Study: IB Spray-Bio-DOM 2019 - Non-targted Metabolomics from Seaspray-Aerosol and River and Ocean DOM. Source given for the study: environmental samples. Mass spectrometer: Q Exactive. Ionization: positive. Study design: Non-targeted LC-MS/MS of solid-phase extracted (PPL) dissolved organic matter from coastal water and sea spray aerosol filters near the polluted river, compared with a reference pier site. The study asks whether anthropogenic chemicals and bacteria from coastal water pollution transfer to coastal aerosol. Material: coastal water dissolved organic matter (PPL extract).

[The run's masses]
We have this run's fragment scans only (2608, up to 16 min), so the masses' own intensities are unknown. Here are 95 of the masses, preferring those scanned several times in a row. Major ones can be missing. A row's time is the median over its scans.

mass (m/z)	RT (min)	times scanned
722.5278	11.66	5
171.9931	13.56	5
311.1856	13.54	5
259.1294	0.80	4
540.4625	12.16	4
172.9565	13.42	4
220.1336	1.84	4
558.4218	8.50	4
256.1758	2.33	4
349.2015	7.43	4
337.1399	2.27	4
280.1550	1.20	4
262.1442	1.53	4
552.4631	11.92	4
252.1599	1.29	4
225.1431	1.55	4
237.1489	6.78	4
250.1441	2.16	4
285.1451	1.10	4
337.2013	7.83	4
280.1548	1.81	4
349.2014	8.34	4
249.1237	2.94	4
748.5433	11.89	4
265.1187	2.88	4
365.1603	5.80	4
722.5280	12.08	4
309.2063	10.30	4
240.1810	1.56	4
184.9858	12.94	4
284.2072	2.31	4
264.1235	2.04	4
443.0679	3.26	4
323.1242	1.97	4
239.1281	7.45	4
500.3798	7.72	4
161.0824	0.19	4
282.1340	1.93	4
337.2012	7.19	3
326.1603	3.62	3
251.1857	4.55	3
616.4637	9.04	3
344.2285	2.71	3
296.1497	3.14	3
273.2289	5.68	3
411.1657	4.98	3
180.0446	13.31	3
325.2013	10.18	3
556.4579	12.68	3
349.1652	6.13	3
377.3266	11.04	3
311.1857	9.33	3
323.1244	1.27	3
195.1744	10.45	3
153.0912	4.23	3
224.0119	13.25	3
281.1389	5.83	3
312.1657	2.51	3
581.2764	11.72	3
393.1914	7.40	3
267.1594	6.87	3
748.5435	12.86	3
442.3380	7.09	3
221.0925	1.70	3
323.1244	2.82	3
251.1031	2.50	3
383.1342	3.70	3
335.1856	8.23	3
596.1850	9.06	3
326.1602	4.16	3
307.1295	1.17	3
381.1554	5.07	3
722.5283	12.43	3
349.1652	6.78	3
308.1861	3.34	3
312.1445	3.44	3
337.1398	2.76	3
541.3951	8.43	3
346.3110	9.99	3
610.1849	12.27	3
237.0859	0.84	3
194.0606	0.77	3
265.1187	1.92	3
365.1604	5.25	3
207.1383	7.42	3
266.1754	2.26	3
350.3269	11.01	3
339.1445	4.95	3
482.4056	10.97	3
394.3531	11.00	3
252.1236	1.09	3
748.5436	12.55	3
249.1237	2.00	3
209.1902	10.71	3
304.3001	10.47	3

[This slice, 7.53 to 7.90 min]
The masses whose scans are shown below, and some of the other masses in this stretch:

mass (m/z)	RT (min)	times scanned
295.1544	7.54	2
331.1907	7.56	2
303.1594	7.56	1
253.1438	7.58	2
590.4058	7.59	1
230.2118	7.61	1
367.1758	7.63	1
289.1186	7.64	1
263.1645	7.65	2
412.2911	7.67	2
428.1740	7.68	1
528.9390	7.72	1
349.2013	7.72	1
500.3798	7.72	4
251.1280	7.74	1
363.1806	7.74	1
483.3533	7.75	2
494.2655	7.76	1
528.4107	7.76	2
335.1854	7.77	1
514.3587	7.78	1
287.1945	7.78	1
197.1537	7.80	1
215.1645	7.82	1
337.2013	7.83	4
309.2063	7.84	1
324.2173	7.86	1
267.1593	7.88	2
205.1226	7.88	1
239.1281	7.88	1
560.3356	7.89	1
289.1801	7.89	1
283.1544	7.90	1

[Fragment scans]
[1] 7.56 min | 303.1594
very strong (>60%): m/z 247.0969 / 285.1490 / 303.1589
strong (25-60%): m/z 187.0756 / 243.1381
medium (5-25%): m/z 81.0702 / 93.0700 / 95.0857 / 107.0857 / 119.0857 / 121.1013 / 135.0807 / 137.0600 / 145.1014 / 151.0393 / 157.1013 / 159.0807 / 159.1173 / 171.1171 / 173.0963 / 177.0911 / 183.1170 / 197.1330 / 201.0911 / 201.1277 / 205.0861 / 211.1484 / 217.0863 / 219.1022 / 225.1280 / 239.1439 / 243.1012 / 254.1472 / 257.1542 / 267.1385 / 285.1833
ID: Assigned product ions: 285.1490 C18H21O3+, 267.1385 C18H19O2+, 247.0969 C14H15O4+, 243.1381 C16H19O2+, 225.1280 C16H17O+, 187.0756 C12H11O2+. Ion formula C18H23O4+; adduct and structure open. (p = 1.00)

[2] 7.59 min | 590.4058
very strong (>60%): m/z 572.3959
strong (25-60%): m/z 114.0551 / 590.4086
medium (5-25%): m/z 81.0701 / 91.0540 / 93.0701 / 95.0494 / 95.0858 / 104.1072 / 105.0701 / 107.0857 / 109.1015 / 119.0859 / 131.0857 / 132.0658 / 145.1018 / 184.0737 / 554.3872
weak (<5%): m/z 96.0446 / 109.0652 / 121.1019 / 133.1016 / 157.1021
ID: Peaks explained: 572.3959 C34H54NO6+, 114.0551 C5H8NO2+. Ion formula C34H56NO7+; adduct and structure open. (p = 1.00)

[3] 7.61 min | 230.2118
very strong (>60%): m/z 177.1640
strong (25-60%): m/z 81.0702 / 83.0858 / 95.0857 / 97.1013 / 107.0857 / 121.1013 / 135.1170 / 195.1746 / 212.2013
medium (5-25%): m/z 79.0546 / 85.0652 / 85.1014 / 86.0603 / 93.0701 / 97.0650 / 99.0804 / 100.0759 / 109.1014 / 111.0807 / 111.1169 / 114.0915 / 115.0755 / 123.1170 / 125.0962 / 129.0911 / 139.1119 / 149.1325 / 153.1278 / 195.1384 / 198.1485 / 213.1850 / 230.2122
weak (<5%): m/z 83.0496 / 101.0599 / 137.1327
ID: Fragment formulas: 195.1746 C13H23O+, 177.1640 C13H21+, 121.1013 C9H13+, 97.1013 C7H13+, 95.0857 C7H11+, 83.0858 C6H11+. Ion formula C13H28NO2+; adduct and structure open. (p = 0.99) Likely class: Fatty Acyls.

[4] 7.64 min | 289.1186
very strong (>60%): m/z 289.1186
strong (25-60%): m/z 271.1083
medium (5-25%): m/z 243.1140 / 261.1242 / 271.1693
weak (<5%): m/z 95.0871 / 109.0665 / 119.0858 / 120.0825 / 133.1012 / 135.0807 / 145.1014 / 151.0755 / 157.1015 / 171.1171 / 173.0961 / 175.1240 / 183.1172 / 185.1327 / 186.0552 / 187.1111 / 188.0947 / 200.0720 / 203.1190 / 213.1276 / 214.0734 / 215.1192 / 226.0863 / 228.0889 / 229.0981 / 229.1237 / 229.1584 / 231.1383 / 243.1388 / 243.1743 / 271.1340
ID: Assigned ions: 271.1083 C15H15N2O3+, 261.1242 C14H17N2O3+, 243.1140 C14H15N2O2+. Ion C15H17N2O4+, likely [M+H]+ of C15H16N2O4; structure open. (p = 0.97)

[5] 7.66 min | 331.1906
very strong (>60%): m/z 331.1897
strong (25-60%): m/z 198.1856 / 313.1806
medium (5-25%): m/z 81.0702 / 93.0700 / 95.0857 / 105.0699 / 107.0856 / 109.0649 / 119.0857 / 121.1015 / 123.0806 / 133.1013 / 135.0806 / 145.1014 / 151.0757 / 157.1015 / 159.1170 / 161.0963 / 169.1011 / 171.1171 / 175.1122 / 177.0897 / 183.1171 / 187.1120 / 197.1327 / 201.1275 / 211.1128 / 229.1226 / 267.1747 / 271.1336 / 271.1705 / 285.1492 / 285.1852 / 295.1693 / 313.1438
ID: Losses from the precursor: H2O to 313.1806, CH2O2 to 285.1852, C2H6O to 285.1492, CH2O2 + H2O to 267.1747. Fragment formulas: 313.1806 C20H25O3+, 151.0757 C9H11O2+. Ion formula C20H27O4+; adduct and structure open. (p = 1.00)

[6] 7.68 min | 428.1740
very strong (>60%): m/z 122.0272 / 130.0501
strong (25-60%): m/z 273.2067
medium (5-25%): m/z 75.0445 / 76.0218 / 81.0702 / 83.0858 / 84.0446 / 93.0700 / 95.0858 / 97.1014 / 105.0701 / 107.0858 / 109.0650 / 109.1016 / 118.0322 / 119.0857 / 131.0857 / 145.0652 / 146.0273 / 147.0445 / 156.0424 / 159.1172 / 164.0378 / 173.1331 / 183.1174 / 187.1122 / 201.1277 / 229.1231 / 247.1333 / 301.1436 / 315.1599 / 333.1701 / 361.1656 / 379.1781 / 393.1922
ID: Ion C20H30NO7S+, likely [M+H]+ of C20H29NO7S; structure open. (p = 0.76) Likely class: Carboxylic acids and derivatives.

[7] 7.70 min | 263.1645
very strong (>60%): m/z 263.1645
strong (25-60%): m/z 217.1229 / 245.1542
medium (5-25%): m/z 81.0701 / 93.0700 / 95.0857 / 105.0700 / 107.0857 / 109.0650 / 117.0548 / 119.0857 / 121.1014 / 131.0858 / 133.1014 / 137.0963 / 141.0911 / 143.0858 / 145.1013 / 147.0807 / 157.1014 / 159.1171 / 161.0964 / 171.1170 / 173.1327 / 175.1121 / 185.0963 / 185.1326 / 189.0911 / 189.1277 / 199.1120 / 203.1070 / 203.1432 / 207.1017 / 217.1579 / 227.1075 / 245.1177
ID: Ion formula C16H23O3+; adduct and structure open. (p = 1.00)

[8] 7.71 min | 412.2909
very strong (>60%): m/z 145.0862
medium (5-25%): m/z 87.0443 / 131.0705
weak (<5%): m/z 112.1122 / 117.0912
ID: Ion C19H42NO8+, likely [M+NH4]+ of C19H38O8; structure open. (p = 0.90)

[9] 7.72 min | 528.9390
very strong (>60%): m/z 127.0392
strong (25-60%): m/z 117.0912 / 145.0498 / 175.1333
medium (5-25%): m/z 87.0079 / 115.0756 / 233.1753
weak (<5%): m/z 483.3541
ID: Small ions: 145.0498 C6H9O4+, 127.0392 C6H7O3+, 117.0912 C6H13O2+, 115.0756 C6H11O2+, 87.0079 C3H3O3+.

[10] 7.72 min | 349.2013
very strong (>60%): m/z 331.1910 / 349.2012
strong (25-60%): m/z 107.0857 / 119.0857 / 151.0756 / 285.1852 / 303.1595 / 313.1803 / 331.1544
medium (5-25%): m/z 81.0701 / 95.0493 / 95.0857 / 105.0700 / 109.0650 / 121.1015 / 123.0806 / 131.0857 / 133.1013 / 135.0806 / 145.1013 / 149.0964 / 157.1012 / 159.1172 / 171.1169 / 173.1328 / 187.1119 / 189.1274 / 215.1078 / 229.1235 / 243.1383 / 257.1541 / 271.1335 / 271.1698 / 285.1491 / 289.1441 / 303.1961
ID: Peaks explained: 331.1910 C20H27O4+, 285.1852 C19H25O2+, 151.0756 C9H11O2+. Ion formula C20H29O5+; adduct and structure open. (p = 1.00)

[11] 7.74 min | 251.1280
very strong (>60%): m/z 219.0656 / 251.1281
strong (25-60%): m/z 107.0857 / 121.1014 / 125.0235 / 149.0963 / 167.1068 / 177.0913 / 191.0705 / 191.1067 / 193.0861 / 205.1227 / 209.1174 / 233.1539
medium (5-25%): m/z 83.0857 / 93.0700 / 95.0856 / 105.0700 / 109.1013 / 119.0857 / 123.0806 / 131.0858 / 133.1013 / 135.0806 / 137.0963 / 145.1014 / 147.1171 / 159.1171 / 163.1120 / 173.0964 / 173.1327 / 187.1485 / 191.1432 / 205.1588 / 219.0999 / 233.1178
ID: Losses from the precursor: H2O to 233.1178, C2H2O to 209.1174, CH2O2 to 205.1227, C2H4O2 to 191.1067. Peaks explained: 209.1174 C12H17O3+, 193.0861 C11H13O3+, 177.0913 C11H13O2+, 167.1068 C10H15O2+. Ion formula C14H19O4+; adduct and structure open. (p = 1.00)

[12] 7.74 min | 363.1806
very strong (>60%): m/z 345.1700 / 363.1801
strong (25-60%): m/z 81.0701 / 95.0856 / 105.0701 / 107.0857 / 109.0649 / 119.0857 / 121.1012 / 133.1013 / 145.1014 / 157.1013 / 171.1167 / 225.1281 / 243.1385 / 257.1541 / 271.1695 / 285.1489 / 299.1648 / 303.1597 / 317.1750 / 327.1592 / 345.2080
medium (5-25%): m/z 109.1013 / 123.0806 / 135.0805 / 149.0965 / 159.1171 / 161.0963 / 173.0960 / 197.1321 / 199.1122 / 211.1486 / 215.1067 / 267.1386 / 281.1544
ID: Fragment formulas: 345.1700 C20H25O5+, 327.1592 C20H23O4+, 317.1750 C19H25O4+, 299.1648 C19H23O3+. Ion C20H27O6+, likely [M+H]+ of C20H26O6; structure open. (p = 0.93)

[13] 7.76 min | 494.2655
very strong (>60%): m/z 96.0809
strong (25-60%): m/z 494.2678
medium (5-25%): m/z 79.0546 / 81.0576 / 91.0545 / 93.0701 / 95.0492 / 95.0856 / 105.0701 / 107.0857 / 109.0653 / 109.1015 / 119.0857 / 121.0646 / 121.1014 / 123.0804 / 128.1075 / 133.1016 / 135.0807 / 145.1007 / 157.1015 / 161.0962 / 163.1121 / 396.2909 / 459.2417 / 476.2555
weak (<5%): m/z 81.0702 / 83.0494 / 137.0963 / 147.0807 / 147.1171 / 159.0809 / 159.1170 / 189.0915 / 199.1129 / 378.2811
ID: Formula candidates: C28H36N3O5+ 0.78. The first would be C28H35N3O5 as [M+H]+. If C28H36N3O5+: assigned ions: 96.0809 C6H10N+, 95.0492 C6H7O+.

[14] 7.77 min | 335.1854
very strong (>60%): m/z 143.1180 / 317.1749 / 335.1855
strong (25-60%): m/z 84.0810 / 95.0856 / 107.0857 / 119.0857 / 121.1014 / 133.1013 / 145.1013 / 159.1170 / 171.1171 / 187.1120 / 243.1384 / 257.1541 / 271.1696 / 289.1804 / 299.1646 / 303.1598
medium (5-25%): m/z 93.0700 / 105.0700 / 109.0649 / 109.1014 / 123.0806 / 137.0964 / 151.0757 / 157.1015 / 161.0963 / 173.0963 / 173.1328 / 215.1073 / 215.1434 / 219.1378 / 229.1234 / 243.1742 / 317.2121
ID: Losses from the precursor: H2O to 317.1749, CH4O to 303.1598, CH2O2 to 289.1804, CH2O2 + H2O to 271.1696. Small ions: 159.1170 C12H15+, 143.1180 C7H15N2O+, 119.0857 C9H11+, 107.0857 C8H11+, 84.0810 C5H10N+. Often a marker: 84.0810 (lysine or pipecolate immonium); isomers are possible.

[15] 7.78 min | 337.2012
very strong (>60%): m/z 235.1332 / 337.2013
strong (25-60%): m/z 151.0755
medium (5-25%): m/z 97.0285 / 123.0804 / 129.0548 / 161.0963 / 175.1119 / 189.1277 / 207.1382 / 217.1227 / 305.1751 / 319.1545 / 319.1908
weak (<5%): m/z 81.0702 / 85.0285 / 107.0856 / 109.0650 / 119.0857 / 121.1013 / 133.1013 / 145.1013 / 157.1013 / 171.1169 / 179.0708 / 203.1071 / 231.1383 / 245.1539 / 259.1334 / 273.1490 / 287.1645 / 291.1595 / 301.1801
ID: Assigned product ions: 305.1751 C18H25O4+, 235.1332 C14H19O3+, 207.1382 C13H19O2+, 189.1277 C13H17O+, 151.0755 C9H11O2+, 97.0285 C5H5O2+. Ion formula C19H29O5+; adduct and structure open. (p = 1.00)

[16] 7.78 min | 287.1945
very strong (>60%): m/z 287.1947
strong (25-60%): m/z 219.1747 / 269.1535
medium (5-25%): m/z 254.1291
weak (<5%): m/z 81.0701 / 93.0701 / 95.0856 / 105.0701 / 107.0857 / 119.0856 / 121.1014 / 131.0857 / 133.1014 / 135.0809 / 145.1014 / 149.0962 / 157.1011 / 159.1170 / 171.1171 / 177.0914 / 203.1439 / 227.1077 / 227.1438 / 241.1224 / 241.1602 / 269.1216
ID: Small ions: 81.0701 C6H9+.

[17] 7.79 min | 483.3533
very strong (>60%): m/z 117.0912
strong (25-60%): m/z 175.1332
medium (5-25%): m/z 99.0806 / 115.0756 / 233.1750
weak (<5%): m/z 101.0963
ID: Fragments: 233.1750 C12H25O4+, 175.1332 C9H19O3+, 117.0912 C6H13O2+, 115.0756 C6H11O2+. [M+H]+ of C24H50O9; best candidate, uncertain: PPG (8), CC(O)COC(C)COC(C)COC(C)COC(C)COC(C)COC(C)COC(C)CO. (p = 0.63). Likely class: Organooxygen compounds.
Possible structures for C24H50O9 [M+H]+ (probability):
- PPG (8), CC(O)COC(C)COC(C)COC(C)COC(C)COC(C)COC(C)COC(C)CO 0.63
- CC(O)COC(C)COC(C)COC(C)COCC(C)OCC(C)OCC(C)OCC(C)O 0.06
- OCCCOCCCOCCCOCCCOCCCOCCCOCCCOCCCO 0.06
- not listed 0.25

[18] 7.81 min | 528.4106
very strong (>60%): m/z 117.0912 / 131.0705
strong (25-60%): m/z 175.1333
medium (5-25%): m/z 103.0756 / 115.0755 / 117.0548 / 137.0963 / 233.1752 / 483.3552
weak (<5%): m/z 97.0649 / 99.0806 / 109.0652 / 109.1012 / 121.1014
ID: Peaks explained: 233.1752 C12H25O4+, 175.1333 C9H19O3+, 131.0705 C6H11O3+, 117.0912 C6H13O2+, 115.0755 C6H11O2+, 103.0756 C5H11O2+. Ion C26H58NO9+, likely [M+NH4]+ of C26H54O9; structure open. (p = 0.80)

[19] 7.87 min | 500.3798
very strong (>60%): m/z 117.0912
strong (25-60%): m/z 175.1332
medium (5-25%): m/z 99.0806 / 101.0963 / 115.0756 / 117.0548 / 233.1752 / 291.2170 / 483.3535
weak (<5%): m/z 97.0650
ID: Appears at about the same time as scan 17, and the two masses fit one molecule, C24H50O9, as [M+H]+ there and [M+NH4]+ here. Fragment formulas: 233.1752 C12H25O4+, 175.1332 C9H19O3+, 117.0912 C6H13O2+, 115.0756 C6H11O2+. [M+NH4]+ of C24H50O9, probably PPG (8), CC(O)COC(C)COC(C)COC(C)COC(C)COC(C)COC(C)COC(C)CO. (p = 0.76). Likely class: Organooxygen compounds.
Possible structures for C24H50O9 [M+NH4]+ (probability):
- PPG (8), CC(O)COC(C)COC(C)COC(C)COC(C)COC(C)COC(C)COC(C)CO 0.76
- OCCCOCCCOCCCOCCCOCCCOCCCOCCCOCCCO 0.05
- CC(O)COC(C)COC(C)COC(C)COCC(C)OCC(C)OCC(C)OCC(C)O 0.04
- not listed 0.15

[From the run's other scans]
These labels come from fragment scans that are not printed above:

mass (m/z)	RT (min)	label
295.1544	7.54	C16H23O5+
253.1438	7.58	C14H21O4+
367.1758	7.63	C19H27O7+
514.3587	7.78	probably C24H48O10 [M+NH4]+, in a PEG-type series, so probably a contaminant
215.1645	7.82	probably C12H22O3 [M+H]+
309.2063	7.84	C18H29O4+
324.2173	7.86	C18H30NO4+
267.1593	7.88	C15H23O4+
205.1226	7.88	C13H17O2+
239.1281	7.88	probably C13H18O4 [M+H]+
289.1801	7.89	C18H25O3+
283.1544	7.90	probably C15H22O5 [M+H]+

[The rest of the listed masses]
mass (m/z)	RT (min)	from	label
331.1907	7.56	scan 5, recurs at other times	C20H27O4+ (perhaps background, or a peak's tail)
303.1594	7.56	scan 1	C18H23O4+
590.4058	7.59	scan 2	C34H56NO7+
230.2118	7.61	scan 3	C13H28NO2+
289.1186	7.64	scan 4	probably C15H16N2O4 [M+H]+
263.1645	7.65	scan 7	C16H23O3+
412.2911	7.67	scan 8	probably C19H38O8 [M+NH4]+
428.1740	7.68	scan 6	probably C20H29NO7S [M+H]+
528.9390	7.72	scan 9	unknown
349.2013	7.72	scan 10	C20H29O5+
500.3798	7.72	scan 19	likely PPG (8), C24H50O9 [M+NH4]+, usually a lab contaminant
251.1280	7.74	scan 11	C14H19O4+
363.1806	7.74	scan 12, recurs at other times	probably C20H26O6 [M+H]+ (perhaps background, or a peak's tail)
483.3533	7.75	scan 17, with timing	probably [M+H]+ of the molecule that gives 500.3798 (likely PPG (8)), usually a lab contaminant
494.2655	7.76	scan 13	unknown
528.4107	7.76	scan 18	probably C26H54O9 [M+NH4]+
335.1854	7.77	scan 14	unknown
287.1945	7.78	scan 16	unknown
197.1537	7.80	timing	probably [M+H-H2O]+ of the molecule that gives 215.1645 (C12H22O3)
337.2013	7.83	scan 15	C19H29O5+
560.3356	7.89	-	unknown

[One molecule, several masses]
- At 7.72 min, 2 masses probably come from one molecule, likely PPG (8) (C24H50O9), usually a lab contaminant: 500.3798 [M+NH4]+ and 483.3533 [M+H]+.
- At 7.82 min, 2 masses probably come from one molecule, C12H22O3: 215.1645 [M+H]+ and 197.1537 [M+H-H2O]+.